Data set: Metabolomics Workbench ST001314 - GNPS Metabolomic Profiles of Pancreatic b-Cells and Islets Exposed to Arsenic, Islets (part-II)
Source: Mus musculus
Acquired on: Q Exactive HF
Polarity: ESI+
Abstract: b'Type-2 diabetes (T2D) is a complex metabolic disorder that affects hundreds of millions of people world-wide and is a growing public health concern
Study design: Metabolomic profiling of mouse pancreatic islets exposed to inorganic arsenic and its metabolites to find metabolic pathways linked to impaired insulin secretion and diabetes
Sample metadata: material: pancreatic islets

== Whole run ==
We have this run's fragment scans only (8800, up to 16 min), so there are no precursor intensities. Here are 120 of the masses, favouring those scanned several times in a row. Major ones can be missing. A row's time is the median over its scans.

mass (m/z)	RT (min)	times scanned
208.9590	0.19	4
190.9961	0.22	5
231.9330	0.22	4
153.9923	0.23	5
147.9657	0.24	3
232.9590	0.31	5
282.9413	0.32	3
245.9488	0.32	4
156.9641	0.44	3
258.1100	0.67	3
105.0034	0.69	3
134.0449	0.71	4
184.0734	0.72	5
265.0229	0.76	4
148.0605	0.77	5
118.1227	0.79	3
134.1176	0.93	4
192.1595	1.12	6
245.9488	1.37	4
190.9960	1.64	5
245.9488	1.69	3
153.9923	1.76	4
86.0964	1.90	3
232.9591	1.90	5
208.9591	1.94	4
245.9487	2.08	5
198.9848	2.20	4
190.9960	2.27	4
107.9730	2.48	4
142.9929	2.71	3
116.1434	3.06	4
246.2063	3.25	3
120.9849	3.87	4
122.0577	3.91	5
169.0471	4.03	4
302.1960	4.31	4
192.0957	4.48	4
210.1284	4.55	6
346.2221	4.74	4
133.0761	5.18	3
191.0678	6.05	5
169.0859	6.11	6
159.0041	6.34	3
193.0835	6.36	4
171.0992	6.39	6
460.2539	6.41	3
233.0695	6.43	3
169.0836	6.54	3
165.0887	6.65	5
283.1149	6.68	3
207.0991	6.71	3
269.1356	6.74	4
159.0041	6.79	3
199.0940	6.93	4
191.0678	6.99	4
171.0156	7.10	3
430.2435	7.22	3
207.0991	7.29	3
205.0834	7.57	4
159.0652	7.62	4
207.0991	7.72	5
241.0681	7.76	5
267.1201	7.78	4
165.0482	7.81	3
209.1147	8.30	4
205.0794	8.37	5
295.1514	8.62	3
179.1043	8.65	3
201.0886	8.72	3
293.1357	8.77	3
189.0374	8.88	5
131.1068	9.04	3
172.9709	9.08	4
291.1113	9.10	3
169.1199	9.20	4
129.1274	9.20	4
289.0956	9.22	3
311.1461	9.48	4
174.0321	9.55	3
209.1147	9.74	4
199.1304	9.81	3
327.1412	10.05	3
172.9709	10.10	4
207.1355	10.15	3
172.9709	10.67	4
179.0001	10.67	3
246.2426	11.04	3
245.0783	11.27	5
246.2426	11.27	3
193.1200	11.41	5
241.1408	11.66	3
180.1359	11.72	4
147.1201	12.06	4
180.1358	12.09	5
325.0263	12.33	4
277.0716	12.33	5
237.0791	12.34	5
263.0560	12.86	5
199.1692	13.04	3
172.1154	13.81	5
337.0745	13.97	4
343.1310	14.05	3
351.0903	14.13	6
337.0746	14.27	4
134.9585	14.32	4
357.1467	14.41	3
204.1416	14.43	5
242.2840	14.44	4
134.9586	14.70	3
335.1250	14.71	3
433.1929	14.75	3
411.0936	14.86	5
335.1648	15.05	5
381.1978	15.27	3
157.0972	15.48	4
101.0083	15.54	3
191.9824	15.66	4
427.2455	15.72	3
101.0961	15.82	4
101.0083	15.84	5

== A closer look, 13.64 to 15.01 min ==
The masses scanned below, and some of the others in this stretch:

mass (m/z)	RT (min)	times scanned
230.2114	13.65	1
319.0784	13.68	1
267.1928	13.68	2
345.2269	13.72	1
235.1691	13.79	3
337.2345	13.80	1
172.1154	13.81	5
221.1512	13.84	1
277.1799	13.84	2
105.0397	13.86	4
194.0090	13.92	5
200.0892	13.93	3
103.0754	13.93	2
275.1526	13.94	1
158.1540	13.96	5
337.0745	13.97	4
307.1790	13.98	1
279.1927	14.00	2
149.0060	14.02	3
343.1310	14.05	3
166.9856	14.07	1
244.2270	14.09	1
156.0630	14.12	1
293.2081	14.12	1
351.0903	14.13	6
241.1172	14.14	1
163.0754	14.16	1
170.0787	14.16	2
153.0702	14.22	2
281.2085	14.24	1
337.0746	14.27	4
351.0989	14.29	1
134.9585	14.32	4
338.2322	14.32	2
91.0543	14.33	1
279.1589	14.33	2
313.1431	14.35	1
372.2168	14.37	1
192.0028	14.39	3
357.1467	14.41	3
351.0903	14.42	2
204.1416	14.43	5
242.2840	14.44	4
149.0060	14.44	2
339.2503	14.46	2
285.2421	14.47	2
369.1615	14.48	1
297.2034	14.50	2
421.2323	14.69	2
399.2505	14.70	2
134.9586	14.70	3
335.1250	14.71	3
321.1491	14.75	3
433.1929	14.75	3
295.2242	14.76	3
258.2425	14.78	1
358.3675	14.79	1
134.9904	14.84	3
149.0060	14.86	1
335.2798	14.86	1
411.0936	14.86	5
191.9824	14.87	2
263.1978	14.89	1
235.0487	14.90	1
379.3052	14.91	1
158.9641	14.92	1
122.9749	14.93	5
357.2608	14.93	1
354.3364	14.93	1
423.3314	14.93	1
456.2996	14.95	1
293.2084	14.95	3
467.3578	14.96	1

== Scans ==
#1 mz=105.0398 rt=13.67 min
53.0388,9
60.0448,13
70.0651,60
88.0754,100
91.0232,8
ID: No confident match or formula.

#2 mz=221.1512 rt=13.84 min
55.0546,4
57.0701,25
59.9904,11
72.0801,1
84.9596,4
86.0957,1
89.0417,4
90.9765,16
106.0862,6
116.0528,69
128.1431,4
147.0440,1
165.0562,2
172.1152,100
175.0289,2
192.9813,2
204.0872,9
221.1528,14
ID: Unknown.

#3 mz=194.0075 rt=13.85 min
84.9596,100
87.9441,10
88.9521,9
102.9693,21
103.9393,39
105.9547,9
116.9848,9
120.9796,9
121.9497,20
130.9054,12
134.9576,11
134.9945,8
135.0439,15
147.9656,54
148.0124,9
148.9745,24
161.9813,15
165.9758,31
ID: Likely inorganic or metal-containing ion.

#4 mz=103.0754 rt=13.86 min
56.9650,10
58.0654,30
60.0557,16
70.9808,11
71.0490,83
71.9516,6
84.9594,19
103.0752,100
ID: Likely formula C5H10O2 ([M+H]+, ion C5H11O2+).

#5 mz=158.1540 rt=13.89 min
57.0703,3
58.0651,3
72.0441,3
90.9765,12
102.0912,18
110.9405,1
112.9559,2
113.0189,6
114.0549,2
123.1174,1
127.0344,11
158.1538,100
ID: Best ion formula, uncertain: C9H20NO+.

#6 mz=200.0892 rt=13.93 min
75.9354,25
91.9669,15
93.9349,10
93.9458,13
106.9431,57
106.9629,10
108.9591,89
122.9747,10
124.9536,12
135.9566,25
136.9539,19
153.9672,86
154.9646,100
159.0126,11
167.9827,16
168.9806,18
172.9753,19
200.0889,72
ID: Likely inorganic or metal-containing ion.

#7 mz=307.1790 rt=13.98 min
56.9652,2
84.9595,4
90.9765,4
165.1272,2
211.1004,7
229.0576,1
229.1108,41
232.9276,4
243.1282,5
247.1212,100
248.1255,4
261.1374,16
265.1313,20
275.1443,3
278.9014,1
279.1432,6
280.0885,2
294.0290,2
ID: Likely metal adduct ion.

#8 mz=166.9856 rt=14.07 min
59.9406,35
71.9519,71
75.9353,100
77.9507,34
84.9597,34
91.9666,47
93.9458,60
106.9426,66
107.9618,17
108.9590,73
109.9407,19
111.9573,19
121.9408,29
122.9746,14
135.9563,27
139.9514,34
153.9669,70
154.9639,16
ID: Likely inorganic or metal-containing ion.

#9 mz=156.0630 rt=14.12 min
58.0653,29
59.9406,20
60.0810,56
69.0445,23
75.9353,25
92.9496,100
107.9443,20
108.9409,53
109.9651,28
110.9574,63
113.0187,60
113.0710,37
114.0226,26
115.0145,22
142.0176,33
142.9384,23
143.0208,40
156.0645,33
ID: Ion formula C5H11NNaO3+; adduct and structure open. This ion alone may not settle the call. Some main peaks are unassigned, so the spectrum may be mixed.

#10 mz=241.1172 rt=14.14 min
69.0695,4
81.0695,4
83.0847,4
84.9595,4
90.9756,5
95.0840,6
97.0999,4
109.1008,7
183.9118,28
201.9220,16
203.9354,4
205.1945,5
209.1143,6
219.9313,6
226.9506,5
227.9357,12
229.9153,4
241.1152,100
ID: No annotation.

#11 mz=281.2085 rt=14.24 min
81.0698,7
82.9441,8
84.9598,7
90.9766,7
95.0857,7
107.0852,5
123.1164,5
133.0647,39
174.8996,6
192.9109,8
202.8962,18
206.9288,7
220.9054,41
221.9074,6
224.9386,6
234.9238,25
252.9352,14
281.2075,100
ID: Unknown.

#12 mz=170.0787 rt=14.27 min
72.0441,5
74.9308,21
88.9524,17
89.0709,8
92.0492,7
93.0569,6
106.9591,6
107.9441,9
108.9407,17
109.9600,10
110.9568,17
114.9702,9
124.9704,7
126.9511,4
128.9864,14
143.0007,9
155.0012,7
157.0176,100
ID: Best ion formula, uncertain: C6H13NNaO3+. This ion alone may not settle the call. Some main peaks are unassigned, so the spectrum may be mixed.

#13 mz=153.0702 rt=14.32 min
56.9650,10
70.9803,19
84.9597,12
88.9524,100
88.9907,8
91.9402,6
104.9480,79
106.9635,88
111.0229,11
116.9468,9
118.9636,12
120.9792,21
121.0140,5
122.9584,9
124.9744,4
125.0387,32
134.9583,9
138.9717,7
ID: Mass differences fit C2H4 to 125.0387, C3H6 to 111.0229.

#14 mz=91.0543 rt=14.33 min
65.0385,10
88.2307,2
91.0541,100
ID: Ion formula C7H7+; adduct and structure open. Possibly formed in the source.
Peak formulas, by exact mass:
  91.0541: C7H7+ precursor
  65.0385: C5H5+

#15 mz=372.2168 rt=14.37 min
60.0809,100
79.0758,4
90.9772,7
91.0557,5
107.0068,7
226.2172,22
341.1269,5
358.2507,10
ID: Ranked ion formulas (unconfirmed): C22H30NO4+ 0.30.

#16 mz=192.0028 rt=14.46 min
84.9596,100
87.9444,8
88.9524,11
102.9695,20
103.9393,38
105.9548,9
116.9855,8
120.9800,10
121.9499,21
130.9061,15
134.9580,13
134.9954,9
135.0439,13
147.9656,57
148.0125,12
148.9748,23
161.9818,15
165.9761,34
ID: Likely inorganic or metal-containing ion.

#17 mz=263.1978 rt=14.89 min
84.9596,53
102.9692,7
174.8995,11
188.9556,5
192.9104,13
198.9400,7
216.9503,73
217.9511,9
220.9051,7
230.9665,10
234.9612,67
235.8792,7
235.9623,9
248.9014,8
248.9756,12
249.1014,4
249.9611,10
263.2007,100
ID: Likely inorganic or metal-containing ion.

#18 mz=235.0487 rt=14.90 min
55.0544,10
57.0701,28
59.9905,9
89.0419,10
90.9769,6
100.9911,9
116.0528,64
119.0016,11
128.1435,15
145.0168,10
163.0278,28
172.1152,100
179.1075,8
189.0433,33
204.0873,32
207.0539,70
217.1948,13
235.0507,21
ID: Mass differences fit CO to 207.0539, CH2O2 to 189.0433.

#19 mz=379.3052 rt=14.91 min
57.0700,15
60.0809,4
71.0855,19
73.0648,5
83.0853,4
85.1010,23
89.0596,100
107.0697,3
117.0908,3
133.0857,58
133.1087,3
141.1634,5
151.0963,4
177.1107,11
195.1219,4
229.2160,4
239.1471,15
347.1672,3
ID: [M+H]+ of C20H42O6; a weak lead is 2-[2-[2-[2-(2-decoxyethoxy)ethoxy]ethoxy]ethoxy]ethanol, CCCCCCCCCCOCCOCCOCCOCCOCCO or something close to it. Class: Organooxygen compounds.
Peak formulas, by exact mass:
  229.2160: C14H29O2+
  195.1219: C8H19O5+
  151.0963: C6H15O4+
  141.1634: C10H21+
  133.0857: C6H13O3+
  89.0596: C4H9O2+
  85.1010: C6H13+
  73.0648: C4H9O+
  71.0855: C5H11+
  57.0700: C4H9+

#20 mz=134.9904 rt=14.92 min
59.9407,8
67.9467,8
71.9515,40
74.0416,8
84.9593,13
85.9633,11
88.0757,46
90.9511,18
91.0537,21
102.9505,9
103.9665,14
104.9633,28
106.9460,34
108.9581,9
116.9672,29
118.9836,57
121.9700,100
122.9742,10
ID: Likely inorganic or metal-containing ion.

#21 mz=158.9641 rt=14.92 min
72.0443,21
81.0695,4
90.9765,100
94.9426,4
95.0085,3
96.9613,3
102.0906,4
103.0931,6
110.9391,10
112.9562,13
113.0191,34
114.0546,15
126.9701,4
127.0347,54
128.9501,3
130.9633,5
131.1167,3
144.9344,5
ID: Not annotated.

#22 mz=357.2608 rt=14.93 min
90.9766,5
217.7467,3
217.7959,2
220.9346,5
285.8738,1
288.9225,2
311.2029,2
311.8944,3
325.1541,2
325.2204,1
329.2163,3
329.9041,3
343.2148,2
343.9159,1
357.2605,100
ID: Ion formula C18H38NaO5+; adduct and structure open. This ion alone may not settle the call.

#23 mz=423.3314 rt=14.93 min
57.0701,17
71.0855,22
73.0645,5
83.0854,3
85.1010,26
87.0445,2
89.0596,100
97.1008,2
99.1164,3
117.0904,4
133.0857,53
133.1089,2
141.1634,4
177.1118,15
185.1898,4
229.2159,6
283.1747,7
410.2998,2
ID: [M+H]+ of C22H46O7; a weak lead is CCCCCCCCCCOCCOCCOCCOCCOCCOCCO or something close to it.
Peak formulas, by exact mass:
  283.1747: C12H27O7+
  229.2159: C14H29O2+
  185.1898: C12H25O+
  177.1118: C8H17O4+
  133.0857: C6H13O3+
  89.0596: C4H9O2+
  85.1010: C6H13+
  73.0645: C4H9O+
  71.0855: C5H11+
  57.0701: C4H9+

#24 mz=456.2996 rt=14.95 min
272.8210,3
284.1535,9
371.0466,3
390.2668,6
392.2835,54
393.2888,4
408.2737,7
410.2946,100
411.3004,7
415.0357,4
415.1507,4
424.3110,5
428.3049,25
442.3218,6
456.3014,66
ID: Mass differences fit CO to 428.3049, CH2O2 to 410.2946, CH2O2 + H2O to 392.2835.

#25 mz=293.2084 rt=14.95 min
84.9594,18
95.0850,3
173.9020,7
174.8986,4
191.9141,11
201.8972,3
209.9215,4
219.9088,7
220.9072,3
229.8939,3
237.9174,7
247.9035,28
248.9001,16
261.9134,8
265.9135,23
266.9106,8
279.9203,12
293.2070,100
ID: Likely inorganic or metal-containing ion.

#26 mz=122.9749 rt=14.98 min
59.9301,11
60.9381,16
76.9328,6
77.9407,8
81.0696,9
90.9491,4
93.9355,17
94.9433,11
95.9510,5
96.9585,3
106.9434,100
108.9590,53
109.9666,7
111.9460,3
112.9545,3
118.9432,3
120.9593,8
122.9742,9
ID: Likely inorganic or metal-containing ion.

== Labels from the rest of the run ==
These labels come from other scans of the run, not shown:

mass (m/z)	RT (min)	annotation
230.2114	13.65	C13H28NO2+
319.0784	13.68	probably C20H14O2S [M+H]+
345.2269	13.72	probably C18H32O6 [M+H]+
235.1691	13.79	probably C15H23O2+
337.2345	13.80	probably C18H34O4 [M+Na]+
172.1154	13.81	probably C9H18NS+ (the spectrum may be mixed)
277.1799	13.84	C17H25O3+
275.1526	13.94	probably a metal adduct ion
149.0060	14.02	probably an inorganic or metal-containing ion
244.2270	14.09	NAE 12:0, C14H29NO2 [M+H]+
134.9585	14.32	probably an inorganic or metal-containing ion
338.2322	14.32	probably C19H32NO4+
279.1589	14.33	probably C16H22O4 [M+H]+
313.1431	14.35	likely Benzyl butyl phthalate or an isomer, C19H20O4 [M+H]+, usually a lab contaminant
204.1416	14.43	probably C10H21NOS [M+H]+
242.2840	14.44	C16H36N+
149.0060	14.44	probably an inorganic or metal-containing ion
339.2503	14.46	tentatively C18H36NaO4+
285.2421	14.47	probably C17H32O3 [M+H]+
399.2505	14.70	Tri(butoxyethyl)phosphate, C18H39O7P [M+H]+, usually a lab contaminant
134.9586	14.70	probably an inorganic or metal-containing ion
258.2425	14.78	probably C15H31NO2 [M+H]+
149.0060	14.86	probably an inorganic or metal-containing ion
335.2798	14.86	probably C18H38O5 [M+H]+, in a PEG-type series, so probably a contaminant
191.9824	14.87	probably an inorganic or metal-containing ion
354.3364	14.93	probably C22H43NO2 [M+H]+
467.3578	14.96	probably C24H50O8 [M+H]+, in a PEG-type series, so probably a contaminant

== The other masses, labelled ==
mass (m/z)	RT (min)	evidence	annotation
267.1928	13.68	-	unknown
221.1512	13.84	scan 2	unknown
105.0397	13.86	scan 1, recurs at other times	unknown (perhaps background, or a peak's tail)
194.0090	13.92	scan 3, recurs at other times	probably an inorganic or metal-containing ion (perhaps background, or a peak's tail)
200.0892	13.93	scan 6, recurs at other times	probably an inorganic or metal-containing ion (perhaps background, or a peak's tail)
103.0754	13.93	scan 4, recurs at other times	probably C5H10O2 [M+H]+ (perhaps background, or a peak's tail)
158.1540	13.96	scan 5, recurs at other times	tentatively C9H20NO+ (perhaps background, or a peak's tail)
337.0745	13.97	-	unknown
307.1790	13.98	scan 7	probably a metal adduct ion
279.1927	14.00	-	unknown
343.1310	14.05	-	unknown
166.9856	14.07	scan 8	probably an inorganic or metal-containing ion
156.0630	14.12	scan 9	probably C5H11NNaO3+ (the spectrum may be mixed)
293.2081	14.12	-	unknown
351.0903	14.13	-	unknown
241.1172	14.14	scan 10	unknown
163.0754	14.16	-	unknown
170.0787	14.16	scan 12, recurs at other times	tentatively C6H13NNaO3+ (the spectrum may be mixed) (perhaps background, or a peak's tail)
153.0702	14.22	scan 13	unknown
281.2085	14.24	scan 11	unknown
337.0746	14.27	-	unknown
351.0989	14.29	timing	probably [M+K]+ of the molecule that gives 313.1431 (likely Benzyl butyl phthalate or an isomer), usually a lab contaminant
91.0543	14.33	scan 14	probably C7H7+
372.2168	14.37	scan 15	unknown
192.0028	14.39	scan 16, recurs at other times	probably an inorganic or metal-containing ion (perhaps background, or a peak's tail)
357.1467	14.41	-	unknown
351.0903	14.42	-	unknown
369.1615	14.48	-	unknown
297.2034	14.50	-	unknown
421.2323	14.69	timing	probably [M+Na]+ of the molecule that gives 399.2505 (Tri(butoxyethyl)phosphate), usually a lab contaminant
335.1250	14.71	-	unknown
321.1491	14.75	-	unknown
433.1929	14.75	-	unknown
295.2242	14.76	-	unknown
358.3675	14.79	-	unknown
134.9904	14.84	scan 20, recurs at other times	probably an inorganic or metal-containing ion (perhaps background, or a peak's tail)
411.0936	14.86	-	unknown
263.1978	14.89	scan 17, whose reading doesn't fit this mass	unknown
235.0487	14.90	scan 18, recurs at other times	unknown (perhaps background, or a peak's tail)
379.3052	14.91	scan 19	tentatively 2-[2-[2-[2-(2-decoxyethoxy)ethoxy]ethoxy]ethoxy]ethanol or an isomer, C20H42O6 [M+H]+, usually a lab contaminant
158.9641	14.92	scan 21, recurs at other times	unknown (perhaps background, or a peak's tail)
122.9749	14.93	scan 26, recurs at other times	probably an inorganic or metal-containing ion (perhaps background, or a peak's tail)
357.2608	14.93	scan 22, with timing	probably [M+Na]+ of the molecule that gives 335.2798 (C18H38O5), in a PEG-type series, so probably a contaminant
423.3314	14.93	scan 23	tentatively CCCCCCCCCCOCCOCCOCCOCCOCCOCCO or an isomer, C22H46O7 [M+H]+, usually a lab contaminant
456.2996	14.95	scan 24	unknown
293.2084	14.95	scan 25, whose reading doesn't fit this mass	unknown

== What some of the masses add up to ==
- At 14.35 min, 2 masses probably come from one molecule, likely Benzyl butyl phthalate or an isomer (C19H20O4), usually a lab contaminant: 313.1431 [M+H]+ and 351.0989 [M+K]+.
- At 14.70 min, 2 masses probably come from one molecule, Tri(butoxyethyl)phosphate (C18H39O7P), usually a lab contaminant: 399.2505 [M+H]+ and 421.2323 [M+Na]+.
- At 14.86 min, 2 masses probably come from one molecule, C18H38O5, in a PEG-type series, so probably a contaminant: 335.2798 [M+H]+ and 357.2608 [M+Na]+.